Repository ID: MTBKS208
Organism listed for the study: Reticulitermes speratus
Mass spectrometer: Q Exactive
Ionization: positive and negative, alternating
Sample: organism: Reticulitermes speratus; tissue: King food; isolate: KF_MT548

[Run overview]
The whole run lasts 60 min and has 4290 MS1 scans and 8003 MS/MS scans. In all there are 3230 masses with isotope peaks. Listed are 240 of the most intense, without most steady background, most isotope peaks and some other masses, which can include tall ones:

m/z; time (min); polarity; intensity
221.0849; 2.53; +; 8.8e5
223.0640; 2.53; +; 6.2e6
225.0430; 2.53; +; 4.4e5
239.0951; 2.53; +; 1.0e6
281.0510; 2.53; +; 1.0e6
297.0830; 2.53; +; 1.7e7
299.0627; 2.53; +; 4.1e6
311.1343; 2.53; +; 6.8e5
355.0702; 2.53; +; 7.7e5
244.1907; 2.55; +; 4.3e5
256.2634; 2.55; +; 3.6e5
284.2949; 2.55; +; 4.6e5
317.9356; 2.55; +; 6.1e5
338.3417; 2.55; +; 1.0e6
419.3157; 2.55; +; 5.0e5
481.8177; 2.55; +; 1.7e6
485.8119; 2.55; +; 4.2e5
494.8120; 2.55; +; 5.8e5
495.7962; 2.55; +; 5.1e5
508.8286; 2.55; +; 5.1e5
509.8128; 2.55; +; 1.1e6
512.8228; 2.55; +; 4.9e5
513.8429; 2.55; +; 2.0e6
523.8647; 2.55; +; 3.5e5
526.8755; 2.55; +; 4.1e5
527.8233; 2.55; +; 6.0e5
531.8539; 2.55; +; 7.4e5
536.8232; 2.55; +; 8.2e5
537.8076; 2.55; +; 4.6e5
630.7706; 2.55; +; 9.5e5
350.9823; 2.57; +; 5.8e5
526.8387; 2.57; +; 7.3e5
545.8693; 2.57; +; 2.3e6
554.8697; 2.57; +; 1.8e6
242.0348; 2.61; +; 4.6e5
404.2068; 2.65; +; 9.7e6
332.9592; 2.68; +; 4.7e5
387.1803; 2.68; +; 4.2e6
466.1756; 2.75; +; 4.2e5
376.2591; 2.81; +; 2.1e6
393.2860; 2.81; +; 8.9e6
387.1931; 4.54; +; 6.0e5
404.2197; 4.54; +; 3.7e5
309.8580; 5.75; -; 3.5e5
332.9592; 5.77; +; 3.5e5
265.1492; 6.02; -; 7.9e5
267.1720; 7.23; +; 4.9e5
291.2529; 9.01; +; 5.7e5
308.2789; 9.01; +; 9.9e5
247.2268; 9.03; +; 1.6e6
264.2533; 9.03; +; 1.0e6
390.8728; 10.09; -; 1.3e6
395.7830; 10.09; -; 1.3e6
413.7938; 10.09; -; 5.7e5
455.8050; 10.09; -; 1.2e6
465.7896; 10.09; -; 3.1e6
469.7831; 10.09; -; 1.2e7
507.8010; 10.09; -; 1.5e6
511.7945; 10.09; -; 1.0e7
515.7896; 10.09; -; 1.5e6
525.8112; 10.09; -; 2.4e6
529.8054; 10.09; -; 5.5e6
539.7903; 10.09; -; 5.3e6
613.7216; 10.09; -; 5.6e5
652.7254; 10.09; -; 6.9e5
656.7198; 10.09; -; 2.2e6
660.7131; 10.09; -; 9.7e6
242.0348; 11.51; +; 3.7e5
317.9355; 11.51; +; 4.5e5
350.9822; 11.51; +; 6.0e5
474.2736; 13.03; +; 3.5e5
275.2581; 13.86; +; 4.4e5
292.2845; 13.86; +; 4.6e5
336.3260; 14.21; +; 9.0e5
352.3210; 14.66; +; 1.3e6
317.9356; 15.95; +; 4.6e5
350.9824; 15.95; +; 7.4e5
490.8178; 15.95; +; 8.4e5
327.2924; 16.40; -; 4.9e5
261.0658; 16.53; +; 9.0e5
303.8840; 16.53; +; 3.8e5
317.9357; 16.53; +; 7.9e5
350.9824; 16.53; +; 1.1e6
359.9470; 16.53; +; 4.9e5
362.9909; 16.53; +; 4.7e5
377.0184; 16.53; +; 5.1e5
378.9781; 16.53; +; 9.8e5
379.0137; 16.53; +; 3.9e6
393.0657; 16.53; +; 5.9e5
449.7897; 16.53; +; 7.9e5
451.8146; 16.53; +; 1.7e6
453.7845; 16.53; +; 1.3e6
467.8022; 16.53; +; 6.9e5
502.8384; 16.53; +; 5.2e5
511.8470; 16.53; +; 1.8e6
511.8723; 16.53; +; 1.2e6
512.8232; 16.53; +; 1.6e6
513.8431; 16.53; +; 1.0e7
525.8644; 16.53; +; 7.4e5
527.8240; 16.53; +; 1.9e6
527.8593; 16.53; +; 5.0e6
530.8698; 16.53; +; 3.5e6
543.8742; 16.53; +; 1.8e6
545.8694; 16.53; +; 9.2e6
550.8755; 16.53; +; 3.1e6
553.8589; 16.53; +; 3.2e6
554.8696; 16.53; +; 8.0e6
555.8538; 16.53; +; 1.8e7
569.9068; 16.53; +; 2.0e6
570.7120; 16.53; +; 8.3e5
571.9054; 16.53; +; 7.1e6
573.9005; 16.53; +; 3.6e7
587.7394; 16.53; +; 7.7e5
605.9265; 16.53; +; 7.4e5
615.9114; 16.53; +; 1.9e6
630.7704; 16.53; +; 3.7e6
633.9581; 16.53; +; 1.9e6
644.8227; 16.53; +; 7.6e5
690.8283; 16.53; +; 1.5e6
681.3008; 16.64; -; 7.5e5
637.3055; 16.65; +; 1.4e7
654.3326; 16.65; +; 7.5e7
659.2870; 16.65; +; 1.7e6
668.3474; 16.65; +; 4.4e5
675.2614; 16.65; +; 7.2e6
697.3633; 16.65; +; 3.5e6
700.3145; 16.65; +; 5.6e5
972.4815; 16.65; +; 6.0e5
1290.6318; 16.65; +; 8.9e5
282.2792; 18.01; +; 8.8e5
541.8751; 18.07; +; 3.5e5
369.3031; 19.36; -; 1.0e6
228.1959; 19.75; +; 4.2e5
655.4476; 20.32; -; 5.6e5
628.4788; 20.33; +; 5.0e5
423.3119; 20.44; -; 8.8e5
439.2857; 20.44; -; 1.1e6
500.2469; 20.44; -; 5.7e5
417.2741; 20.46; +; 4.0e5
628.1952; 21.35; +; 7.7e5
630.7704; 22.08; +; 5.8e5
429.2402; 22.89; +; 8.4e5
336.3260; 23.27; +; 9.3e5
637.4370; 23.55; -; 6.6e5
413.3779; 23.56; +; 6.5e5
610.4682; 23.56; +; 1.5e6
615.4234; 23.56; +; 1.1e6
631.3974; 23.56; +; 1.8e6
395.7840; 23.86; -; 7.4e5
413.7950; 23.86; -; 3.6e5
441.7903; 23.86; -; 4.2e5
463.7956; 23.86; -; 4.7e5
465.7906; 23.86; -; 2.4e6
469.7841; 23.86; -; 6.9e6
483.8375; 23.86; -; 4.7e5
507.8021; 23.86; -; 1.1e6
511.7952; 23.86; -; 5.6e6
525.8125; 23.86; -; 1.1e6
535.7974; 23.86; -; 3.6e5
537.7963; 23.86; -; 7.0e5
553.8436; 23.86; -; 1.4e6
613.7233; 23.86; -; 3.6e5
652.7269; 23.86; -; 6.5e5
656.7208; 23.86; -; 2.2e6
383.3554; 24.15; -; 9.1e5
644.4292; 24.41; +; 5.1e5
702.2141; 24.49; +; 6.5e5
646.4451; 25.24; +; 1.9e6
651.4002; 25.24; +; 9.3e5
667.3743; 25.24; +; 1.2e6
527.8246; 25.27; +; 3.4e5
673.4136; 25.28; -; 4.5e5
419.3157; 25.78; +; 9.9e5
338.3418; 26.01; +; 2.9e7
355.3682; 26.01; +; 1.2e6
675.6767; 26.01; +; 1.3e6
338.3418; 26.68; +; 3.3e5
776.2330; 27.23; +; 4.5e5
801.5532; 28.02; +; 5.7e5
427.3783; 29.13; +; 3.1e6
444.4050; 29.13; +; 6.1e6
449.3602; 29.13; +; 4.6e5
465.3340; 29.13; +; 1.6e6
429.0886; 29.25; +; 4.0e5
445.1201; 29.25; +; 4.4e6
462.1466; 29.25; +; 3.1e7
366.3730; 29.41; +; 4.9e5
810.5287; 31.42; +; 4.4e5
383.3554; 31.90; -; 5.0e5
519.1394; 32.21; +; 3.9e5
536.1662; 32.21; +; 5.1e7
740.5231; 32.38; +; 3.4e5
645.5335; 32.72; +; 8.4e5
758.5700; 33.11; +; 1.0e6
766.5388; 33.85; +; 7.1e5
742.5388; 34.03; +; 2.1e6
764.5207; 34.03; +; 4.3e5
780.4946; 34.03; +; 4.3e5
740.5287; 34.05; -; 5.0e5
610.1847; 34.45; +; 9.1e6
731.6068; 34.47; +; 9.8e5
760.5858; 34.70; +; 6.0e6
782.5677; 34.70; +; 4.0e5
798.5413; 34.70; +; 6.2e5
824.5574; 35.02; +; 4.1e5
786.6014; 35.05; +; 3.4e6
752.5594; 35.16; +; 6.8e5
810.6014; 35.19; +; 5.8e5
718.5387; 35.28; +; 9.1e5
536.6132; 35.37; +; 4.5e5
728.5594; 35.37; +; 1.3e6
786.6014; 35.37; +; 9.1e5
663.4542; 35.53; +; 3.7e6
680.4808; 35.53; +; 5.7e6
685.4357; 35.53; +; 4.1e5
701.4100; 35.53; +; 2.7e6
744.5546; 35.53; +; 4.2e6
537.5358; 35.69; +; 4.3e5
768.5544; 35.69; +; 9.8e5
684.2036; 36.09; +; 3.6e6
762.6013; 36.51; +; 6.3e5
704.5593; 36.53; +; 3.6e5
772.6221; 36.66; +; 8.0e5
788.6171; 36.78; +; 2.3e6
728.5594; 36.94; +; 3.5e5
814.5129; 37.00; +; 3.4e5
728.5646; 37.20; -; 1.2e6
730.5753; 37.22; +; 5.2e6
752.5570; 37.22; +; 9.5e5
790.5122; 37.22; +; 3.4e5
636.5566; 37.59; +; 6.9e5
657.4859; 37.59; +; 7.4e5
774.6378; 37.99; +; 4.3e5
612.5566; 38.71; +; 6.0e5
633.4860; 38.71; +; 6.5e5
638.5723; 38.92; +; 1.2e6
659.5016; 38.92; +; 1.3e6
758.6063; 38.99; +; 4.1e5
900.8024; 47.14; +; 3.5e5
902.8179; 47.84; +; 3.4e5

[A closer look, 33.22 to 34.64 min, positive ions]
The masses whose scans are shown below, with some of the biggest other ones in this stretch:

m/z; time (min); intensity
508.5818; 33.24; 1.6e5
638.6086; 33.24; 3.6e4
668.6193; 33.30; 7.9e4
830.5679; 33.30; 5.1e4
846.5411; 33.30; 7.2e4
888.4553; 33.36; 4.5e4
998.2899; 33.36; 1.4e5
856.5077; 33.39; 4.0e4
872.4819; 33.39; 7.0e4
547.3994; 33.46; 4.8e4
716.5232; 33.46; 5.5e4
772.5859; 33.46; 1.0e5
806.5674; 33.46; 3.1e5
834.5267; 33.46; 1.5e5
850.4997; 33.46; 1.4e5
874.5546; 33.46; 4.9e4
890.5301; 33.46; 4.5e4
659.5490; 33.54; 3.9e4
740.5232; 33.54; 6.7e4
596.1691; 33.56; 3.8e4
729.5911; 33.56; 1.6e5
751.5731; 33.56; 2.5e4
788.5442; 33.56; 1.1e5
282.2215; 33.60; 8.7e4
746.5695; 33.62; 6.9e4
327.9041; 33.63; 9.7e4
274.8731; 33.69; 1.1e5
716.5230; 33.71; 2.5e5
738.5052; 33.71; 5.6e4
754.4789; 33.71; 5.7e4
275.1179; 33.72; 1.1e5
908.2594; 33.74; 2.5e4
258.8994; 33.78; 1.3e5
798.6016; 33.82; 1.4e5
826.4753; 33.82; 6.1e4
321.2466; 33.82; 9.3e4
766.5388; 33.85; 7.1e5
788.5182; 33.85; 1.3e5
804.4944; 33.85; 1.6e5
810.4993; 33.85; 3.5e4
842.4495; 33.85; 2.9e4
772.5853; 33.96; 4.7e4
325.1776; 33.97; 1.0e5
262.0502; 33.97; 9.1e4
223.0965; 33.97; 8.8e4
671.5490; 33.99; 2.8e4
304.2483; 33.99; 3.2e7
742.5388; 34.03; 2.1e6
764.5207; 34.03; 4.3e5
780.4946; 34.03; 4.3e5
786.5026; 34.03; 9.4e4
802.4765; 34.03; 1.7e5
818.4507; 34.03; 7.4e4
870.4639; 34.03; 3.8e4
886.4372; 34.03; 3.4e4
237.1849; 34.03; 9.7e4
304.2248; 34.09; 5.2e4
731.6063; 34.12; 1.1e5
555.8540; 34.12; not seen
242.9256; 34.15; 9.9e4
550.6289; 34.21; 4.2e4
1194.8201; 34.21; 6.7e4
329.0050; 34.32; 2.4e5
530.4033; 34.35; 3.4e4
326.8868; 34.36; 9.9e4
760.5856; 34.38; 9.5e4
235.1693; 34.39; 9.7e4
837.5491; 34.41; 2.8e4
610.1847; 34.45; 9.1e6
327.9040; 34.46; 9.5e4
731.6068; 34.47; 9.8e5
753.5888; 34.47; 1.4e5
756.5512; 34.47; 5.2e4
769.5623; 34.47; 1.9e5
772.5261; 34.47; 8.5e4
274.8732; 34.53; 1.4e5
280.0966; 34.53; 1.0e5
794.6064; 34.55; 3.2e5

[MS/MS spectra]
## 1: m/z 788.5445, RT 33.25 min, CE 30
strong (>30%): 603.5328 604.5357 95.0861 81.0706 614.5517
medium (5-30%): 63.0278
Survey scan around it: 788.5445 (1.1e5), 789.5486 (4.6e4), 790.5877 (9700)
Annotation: phosphatidylserine; PS 36:2; C42H78NO10P; [M+H]+.
Assigned peaks: 81.0706 C6H9+; 95.0861 C7H11+; 614.5517 C40H72NO3+

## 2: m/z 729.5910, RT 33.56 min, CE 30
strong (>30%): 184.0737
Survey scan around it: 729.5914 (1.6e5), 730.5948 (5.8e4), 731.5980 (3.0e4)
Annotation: Lipid: SM 36:2;O2 (C41H81N2O6P, [M+H]+).
Assigned peaks: 184.0737 C5H15NO4P+

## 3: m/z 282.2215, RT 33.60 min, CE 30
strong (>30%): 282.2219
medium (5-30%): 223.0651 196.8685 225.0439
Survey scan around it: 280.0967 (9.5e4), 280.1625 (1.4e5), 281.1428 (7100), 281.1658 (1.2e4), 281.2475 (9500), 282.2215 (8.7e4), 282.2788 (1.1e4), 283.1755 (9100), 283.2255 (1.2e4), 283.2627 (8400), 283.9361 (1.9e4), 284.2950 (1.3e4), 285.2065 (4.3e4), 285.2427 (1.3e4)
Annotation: Reads as siloxane background ion.

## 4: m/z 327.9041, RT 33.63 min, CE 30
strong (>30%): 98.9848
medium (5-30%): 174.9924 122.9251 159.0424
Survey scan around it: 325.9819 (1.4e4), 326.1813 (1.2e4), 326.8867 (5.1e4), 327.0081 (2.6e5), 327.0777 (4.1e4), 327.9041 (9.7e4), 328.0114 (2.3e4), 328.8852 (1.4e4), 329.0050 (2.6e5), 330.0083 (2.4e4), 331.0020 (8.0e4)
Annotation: Reads as inorganic or metal-containing ion.

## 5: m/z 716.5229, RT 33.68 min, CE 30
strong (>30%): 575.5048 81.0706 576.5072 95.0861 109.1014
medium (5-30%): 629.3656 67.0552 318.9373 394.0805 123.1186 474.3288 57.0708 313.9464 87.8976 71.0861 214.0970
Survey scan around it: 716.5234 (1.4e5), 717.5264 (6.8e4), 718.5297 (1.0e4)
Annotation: Level 3: PE 34:2 | C39H74NO8P | [M+H]+.
Assigned peaks: 57.0708 C4H9+; 67.0552 C5H7+; 71.0861 C5H11+; 81.0706 C6H9+; 95.0861 C7H11+; 109.1014 C8H13+; 575.5048 C37H67O4+

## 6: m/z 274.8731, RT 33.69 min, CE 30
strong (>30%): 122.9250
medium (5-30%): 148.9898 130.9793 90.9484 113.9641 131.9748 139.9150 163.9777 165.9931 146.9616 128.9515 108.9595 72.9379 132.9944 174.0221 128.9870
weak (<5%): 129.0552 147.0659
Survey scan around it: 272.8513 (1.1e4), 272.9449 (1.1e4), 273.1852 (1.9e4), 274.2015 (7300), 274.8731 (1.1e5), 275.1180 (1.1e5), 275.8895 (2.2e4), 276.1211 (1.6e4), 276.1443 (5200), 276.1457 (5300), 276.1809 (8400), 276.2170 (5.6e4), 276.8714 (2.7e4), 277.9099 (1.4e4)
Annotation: Reads as inorganic or metal-containing ion. The spectrum may be mixed.

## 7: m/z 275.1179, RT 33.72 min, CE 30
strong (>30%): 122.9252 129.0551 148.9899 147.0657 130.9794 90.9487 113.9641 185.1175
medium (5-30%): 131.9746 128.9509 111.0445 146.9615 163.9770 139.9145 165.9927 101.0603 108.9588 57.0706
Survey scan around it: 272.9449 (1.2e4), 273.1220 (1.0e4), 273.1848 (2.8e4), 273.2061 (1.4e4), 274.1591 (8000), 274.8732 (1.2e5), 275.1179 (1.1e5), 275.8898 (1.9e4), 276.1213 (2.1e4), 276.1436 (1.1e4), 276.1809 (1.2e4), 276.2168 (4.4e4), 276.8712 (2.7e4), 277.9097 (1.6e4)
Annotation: Likely iron adduct ion: FeC12H24N2Na+. The spectrum may be mixed.

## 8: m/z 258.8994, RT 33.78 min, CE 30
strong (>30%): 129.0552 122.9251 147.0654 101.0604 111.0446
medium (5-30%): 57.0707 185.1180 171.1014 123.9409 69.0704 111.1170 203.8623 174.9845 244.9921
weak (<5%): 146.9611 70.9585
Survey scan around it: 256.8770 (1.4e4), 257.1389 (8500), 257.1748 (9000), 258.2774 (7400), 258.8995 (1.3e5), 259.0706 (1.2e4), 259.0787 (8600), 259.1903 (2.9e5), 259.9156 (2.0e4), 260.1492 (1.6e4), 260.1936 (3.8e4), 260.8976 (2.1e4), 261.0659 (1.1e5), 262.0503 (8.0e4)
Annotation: Unknown. The spectrum may be mixed.

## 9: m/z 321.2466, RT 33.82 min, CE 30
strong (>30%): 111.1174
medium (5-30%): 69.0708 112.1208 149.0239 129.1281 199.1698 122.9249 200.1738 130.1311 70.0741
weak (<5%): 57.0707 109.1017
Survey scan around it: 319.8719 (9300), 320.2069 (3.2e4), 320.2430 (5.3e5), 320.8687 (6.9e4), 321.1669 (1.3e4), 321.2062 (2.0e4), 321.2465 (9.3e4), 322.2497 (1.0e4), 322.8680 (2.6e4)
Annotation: C16H34NO5+; most likely C16H30O5 as [M+NH4]+. No structure assigned. What was isolated is the M+1 isotope of that ion. The spectrum may be mixed.

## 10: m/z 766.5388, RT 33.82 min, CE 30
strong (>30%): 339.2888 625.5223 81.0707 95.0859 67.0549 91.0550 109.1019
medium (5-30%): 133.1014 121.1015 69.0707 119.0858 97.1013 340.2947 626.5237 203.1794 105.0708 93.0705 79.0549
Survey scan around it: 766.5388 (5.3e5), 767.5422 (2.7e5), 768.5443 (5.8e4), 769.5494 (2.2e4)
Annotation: Fragments are those of a phosphatidylethanolamine. Mass fits PE 38:5, C43H76NO8P, as [M+H]+.
Assigned peaks: 67.0549 C5H7+; 69.0707 C5H9+; 79.0549 C6H7+; 81.0707 C6H9+; 91.0550 C7H7+; 93.0705 C7H9+; 95.0859 C7H11+; 97.1013 C7H13+; 105.0708 C8H9+; 109.1019 C8H13+; 119.0858 C9H11+; 121.1015 C9H13+; 133.1014 C10H13+; 203.1794 C15H23+; 625.5223 C41H69O4+

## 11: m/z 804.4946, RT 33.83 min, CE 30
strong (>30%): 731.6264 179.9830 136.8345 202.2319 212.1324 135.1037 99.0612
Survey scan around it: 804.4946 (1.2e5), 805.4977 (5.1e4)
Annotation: Appears at about the same time as scan 10, and together they fit one molecule, C43H76NO8P, as [M+H]+ there and [M+K]+ here. The ion is then C43H76KNO8P+.

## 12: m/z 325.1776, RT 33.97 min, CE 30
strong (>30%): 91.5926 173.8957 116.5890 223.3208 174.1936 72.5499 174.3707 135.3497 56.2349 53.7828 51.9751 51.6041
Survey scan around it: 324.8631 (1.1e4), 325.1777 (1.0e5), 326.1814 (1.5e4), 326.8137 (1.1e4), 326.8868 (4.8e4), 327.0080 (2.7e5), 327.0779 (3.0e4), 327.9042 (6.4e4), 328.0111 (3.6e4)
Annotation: Ion formula C16H30KO4+; adduct and structure open. Another ion of the same compound would help confirm this. Much of the strong signal is not assigned to this ion.

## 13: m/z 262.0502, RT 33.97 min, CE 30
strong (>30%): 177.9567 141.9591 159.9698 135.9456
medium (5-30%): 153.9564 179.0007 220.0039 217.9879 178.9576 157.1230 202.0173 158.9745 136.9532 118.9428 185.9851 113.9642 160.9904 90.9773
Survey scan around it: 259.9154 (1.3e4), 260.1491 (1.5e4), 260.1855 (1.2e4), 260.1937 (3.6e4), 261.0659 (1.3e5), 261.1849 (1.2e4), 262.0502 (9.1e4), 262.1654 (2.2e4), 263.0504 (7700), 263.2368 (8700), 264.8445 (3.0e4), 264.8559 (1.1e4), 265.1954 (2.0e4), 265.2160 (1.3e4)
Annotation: Likely iron adduct ion: FeC9H18O5+.

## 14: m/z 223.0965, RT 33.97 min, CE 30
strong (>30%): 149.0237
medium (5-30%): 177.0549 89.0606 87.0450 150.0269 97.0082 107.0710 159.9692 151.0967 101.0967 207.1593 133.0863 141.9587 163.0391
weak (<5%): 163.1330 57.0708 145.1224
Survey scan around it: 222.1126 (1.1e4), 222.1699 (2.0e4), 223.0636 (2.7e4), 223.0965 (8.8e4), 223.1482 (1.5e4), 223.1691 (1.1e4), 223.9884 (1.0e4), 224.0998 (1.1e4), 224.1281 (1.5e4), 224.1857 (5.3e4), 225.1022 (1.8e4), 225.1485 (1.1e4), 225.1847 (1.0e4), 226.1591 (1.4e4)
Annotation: Likely Diethyl phthalate, CCOC(=O)c1ccccc1C(=O)OCC (C12H14O4, [M+H]+). Class: Benzene and substituted derivatives.
Possible structures for C12H14O4 [M+H]+ (probability): Diethyl phthalate, CCOC(=O)c1ccccc1C(=O)OCC, p=0.85; other, p=0.15
Assigned peaks: 57.0708 C4H9+; 87.0450 C4H7O2+; 89.0606 C4H9O2+; 107.0710 C4H11O3+; 149.0237 C8H5O3+ loss of C4H10O; 163.0391 C9H7O3+ loss of C3H8O; 177.0549 C10H9O3+ loss of C2H6O

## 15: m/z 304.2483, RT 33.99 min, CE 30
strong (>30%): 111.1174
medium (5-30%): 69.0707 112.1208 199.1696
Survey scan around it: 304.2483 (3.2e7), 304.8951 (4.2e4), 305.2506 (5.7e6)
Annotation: Likely 2,2,4-Trimethyl-1,3-pentadienol diisobutyrate, CC(C)C(=O)OCC(C)(C)C(OC(=O)C(C)C)C(C)C (C16H30O4, [M+NH4]+). Class: Carboxylic acids and derivatives.
Possible structures for C16H30O4 [M+NH4]+ (probability): 2,2,4-Trimethyl-1,3-pentadienol diisobutyrate, CC(C)C(=O)OCC(C)(C)C(OC(=O)C(C)C)C(C)C, p=0.87; (3-butanoyloxy-2,2,4-trimethylpentyl) butanoate, CCCC(=O)OCC(C)(C)C(OC(=O)CCC)C(C)C, p=0.04; other, p=0.09
Assigned peaks: 69.0707 C5H9+; 111.1174 C8H15+; 199.1696 C12H23O2+

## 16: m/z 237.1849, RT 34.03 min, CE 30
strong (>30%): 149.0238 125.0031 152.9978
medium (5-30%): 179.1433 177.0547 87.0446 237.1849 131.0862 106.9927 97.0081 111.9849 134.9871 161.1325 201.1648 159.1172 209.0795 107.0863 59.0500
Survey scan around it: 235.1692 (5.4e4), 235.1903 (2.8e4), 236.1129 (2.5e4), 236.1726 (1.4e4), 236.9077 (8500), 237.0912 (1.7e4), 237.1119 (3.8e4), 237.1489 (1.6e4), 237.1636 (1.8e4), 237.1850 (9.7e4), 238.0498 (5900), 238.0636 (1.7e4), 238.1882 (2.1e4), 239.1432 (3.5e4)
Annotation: C15H25O2+; most likely C15H24O2 as [M+H]+. No structure assigned. Much of the strong signal is not assigned to this ion. The spectrum may be mixed.

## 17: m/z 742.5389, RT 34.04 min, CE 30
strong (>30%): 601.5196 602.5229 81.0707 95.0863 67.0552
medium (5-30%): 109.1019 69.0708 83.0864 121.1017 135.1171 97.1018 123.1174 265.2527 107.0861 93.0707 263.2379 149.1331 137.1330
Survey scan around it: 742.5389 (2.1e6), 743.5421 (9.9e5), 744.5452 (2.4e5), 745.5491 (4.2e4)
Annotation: PE 36:3, C41H76NO8P, [M+H]+; phosphatidylethanolamine by its class-specific fragments.
Assigned peaks: 67.0552 C5H7+; 69.0708 C5H9+; 81.0707 C6H9+; 83.0864 C6H11+; 93.0707 C7H9+; 95.0863 C7H11+; 97.1018 C7H13+; 107.0861 C8H11+; 109.1019 C8H13+; 121.1017 C9H13+; 123.1174 C9H15+; 135.1171 C10H15+; 137.1330 C10H17+; 149.1331 C11H17+; 263.2379 C18H31O+; 265.2527 C18H33O+; 601.5196 C39H69O4+

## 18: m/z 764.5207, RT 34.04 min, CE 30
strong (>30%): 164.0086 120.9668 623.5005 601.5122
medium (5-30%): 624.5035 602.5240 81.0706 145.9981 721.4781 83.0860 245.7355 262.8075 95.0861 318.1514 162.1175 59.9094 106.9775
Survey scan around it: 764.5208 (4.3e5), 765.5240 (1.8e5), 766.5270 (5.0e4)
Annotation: Comes out with scan 17, and together they fit one molecule, C41H76NO8P, as [M+H]+ there and [M+Na]+ here. So this ion is probably C41H76NNaO8P+.
Assigned peaks: 81.0706 C6H9+; 83.0860 C6H11+; 95.0861 C7H11+; 145.9981 C2H6NNaO3P+; 164.0086 C2H8NNaO4P+; 721.4781 C39H71NaO8P+ loss of C2H5N

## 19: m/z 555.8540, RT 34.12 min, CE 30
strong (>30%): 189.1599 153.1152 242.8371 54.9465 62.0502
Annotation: Reads as inorganic or metal-containing ion. This scan alone may not settle the call.

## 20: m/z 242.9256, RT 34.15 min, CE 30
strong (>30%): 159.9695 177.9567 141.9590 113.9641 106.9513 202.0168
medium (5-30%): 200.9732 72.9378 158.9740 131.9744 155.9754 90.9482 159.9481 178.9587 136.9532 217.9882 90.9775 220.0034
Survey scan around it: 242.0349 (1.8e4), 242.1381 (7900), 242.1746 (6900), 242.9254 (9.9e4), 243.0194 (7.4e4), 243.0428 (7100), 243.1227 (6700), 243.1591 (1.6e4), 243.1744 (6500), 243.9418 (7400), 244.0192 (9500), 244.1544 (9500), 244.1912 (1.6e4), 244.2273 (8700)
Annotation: Reads as inorganic or metal-containing ion. The spectrum may be mixed.

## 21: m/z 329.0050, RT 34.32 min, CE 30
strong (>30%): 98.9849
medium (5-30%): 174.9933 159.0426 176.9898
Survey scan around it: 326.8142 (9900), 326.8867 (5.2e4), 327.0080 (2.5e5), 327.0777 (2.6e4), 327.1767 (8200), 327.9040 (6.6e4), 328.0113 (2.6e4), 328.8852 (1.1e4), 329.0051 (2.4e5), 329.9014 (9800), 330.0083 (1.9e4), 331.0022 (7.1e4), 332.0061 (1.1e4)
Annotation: Ranked ion formulas (unconfirmed): C6H11N4O8P2+, score 0.78. If right, neutral C6H10N4O8P2, [M+H]+.

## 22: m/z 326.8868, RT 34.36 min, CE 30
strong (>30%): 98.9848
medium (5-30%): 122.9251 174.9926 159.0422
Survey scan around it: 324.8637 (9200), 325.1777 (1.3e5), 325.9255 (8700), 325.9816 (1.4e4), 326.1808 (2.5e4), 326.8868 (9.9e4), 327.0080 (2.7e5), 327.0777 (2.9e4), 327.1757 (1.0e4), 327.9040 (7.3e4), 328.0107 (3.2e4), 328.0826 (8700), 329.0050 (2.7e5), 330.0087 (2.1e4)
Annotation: Reads as inorganic or metal-containing ion. The spectrum may be mixed.

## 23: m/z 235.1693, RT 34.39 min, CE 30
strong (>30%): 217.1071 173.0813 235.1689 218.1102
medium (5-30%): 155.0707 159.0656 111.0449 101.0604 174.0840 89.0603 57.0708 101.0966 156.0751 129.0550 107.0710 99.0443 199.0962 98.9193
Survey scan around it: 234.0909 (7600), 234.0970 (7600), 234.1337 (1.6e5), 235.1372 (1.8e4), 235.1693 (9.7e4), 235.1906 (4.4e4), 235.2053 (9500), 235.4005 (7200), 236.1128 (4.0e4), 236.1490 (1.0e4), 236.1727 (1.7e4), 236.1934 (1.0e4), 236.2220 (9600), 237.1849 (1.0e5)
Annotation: Best ion formula, uncertain: C15H23O2+. The call may need more than this one scan. Much of the strong signal is not assigned to this ion.

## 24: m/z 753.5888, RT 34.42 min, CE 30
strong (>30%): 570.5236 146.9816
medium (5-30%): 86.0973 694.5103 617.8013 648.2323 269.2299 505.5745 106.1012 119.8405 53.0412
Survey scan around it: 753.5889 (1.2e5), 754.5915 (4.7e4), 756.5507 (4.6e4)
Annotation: Likely the lipid SM 36:1;O2 (C41H83N2O6P, [M+Na]+). Another ion of the same compound would help confirm this.
Assigned peaks: 86.0973 C5H12N+; 146.9816 C2H5NaO4P+; 570.5236 C36H69NNaO2+

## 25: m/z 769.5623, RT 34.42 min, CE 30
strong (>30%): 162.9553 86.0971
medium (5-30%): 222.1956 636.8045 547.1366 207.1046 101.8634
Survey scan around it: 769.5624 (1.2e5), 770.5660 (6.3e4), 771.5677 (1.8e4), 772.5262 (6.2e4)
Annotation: Appears at about the same time as scan 24, and together they fit one molecule, C41H83N2O6P, as [M+Na]+ there and [M+K]+ here. [M+K]+ of SM 36:1;O2, C41H83N2O6P. Another ion of the same compound would help confirm this.
Assigned peaks: 86.0971 C5H12N+

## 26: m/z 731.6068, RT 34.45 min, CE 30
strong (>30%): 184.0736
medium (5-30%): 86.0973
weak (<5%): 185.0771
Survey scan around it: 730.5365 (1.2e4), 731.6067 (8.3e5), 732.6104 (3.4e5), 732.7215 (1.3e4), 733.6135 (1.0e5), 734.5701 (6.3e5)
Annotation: Comes out with scan 24, and the two masses fit one molecule, C41H83N2O6P, as [M+Na]+ there and [M+H]+ here. That would make the ion C41H84N2O6P+.
Assigned peaks: 86.0973 C5H12N+; 184.0736 C5H15NO4P+

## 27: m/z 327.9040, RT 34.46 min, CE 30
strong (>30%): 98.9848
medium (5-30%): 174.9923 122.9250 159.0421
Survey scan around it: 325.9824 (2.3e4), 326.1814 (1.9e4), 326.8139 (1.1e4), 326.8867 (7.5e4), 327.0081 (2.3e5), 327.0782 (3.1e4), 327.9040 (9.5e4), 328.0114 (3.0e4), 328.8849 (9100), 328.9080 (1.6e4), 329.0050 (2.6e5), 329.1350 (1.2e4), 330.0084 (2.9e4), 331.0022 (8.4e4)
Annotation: Reads as inorganic or metal-containing ion.

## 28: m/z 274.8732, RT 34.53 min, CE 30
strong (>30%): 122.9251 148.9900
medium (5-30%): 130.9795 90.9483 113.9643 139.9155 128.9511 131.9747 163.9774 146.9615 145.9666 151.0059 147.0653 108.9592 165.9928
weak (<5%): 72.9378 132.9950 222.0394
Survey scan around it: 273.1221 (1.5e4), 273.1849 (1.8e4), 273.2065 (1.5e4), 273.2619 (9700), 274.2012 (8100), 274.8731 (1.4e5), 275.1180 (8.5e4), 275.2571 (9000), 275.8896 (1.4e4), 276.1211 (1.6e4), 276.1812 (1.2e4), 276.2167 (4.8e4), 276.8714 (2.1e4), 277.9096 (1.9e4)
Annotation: Reads as inorganic or metal-containing ion.

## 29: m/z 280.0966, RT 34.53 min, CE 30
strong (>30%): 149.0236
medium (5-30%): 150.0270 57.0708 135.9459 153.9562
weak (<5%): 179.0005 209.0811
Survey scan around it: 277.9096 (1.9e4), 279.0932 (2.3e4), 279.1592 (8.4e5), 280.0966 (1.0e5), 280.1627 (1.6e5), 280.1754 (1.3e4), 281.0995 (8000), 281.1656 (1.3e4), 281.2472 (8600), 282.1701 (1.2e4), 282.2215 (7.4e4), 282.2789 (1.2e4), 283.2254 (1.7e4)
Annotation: Ranked ion formulas (unconfirmed): C17H14NO3+, score 0.36. The spectrum may be mixed.

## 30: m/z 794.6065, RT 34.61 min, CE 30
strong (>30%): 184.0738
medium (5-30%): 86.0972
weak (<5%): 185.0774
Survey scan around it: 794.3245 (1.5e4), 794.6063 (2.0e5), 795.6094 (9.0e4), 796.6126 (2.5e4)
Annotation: Lipid: PC O-38:5 (C46H84NO7P, [M+H]+). Only the total of carbons and double bonds is known.
Assigned peaks: 86.0972 C5H12N+; 184.0738 C5H15NO4P+

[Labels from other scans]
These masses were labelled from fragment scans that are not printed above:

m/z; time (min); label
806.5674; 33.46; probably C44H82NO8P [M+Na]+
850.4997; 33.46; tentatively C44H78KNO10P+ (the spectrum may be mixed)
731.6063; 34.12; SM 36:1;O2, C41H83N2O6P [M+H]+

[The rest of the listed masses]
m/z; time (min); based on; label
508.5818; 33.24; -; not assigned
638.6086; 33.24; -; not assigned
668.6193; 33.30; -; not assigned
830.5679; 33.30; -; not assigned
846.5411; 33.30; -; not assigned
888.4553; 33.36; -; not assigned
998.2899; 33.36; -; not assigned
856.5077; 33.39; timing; probably [M+2Na-H]+ of the molecule that gives 850.4997 (tentatively C44H78NO10P)
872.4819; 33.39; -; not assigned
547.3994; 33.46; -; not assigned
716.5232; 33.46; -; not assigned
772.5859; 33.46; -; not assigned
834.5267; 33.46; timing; probably [M+Na]+ of the molecule that gives 850.4997 (tentatively C44H78NO10P)
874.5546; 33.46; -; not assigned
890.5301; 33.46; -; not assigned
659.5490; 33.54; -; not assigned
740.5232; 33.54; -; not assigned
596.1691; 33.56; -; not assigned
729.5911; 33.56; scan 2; SM 36:2;O2, C41H81N2O6P [M+H]+
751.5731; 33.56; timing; probably [M+Na]+ of the molecule that gives 729.5911 (SM 36:2;O2)
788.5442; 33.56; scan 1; PS 36:2, C42H78NO10P [M+H]+
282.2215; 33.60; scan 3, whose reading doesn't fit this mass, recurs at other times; not assigned (perhaps background, or a peak's tail)
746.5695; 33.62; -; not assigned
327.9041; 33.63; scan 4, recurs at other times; probably an inorganic or metal-containing ion (perhaps background, or a peak's tail)
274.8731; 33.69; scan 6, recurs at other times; probably an inorganic or metal-containing ion (perhaps background, or a peak's tail)
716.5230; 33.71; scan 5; PE 34:2, C39H74NO8P [M+H]+
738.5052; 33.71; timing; probably [M+Na]+ of the molecule that gives 716.5230 (PE 34:2)
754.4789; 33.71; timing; probably [M+K]+ of the molecule that gives 716.5230 (PE 34:2)
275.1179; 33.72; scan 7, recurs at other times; probably an iron adduct ion (perhaps background, or a peak's tail)
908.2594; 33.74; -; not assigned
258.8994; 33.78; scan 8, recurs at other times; not assigned (perhaps background, or a peak's tail)
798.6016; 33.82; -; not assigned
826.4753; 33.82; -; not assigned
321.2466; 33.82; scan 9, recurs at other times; perhaps an isotope peak of C16H34NO5+ (perhaps background, or a peak's tail)
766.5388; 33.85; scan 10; PE 38:5, C43H76NO8P [M+H]+
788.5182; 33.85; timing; probably [M+Na]+ of the molecule that gives 766.5388 (PE 38:5)
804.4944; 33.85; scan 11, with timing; probably [M+K]+ of the molecule that gives 766.5388 (PE 38:5)
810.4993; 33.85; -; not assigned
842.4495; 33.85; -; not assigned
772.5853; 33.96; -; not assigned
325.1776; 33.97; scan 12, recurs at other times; probably C16H30KO4+ (the spectrum may be mixed) (perhaps background, or a peak's tail)
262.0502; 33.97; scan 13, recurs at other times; probably an iron adduct ion (perhaps background, or a peak's tail)
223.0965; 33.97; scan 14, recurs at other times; likely Diethyl phthalate, C12H14O4 [M+H]+, usually a lab contaminant (perhaps background, or a peak's tail)
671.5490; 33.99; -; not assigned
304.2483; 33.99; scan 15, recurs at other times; likely 2,2,4-Trimethyl-1,3-pentadienol diisobutyrate, C16H30O4 [M+NH4]+, usually a lab contaminant (perhaps background, or a peak's tail)
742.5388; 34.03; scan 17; PE 36:3, C41H76NO8P [M+H]+
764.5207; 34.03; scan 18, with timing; probably [M+Na]+ of the molecule that gives 742.5388 (PE 36:3)
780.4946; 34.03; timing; probably [M+K]+ of the molecule that gives 742.5388 (PE 36:3)
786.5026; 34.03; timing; probably [M+2Na-H]+ of the molecule that gives 742.5388 (PE 36:3)
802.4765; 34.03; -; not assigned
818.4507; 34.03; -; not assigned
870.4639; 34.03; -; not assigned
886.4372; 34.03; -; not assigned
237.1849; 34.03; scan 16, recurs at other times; probably C15H24O2 [M+H]+ (the spectrum may be mixed) (perhaps background, or a peak's tail)
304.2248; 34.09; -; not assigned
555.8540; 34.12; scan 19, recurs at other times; probably an inorganic or metal-containing ion (not in the survey scan, so doubtful) (perhaps background, or a peak's tail)
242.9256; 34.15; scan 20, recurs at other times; probably an inorganic or metal-containing ion (perhaps background, or a peak's tail)
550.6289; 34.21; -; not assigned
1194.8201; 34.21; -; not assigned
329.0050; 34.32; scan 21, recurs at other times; not assigned (perhaps background, or a peak's tail)
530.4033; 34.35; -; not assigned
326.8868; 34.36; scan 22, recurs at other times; probably an inorganic or metal-containing ion (perhaps background, or a peak's tail)
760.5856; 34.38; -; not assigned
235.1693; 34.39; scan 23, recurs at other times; tentatively C15H23O2+ (the spectrum may be mixed) (perhaps background, or a peak's tail)
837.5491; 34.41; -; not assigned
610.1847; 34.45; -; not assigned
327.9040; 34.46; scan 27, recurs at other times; probably an inorganic or metal-containing ion (perhaps background, or a peak's tail)
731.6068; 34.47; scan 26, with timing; probably [M+H]+ of the molecule that gives 769.5623 (likely SM 36:1;O2)
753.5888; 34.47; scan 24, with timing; probably [M+Na]+ of the molecule that gives 769.5623 (likely SM 36:1;O2)
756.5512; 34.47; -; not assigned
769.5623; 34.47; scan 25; likely SM 36:1;O2, C41H83N2O6P [M+K]+
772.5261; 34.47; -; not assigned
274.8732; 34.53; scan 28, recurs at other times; probably an inorganic or metal-containing ion (perhaps background, or a peak's tail)
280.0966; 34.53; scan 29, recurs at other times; not assigned (perhaps background, or a peak's tail)
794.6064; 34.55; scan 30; PC O-38:5, C46H84NO7P [M+H]+

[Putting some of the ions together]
- At 33.46 min, 3 masses probably come from one molecule, C44H78NO10P: 850.4997 [M+K]+, 834.5267 [M+Na]+ and 856.5077 [M+2Na-H]+.
- At 33.56 min, 2 masses probably come from one molecule, SM 36:2;O2 (C41H81N2O6P): 729.5911 [M+H]+ and 751.5731 [M+Na]+.
- At 33.71 min, 3 masses probably come from one molecule, PE 34:2 (C39H74NO8P): 716.5230 [M+H]+, 738.5052 [M+Na]+ and 754.4789 [M+K]+.
- At 33.85 min, 3 masses probably come from one molecule, PE 38:5 (C43H76NO8P): 766.5388 [M+H]+, 788.5182 [M+Na]+ and 804.4944 [M+K]+.
- At 34.03 min, 4 masses probably come from one molecule, PE 36:3 (C41H76NO8P): 742.5388 [M+H]+, 764.5207 [M+Na]+, 780.4946 [M+K]+ and 786.5026 [M+2Na-H]+.
- At 34.47 min, 3 masses probably come from one molecule, likely SM 36:1;O2 (C41H83N2O6P): 769.5623 [M+K]+, 731.6068 [M+H]+ and 753.5888 [M+Na]+.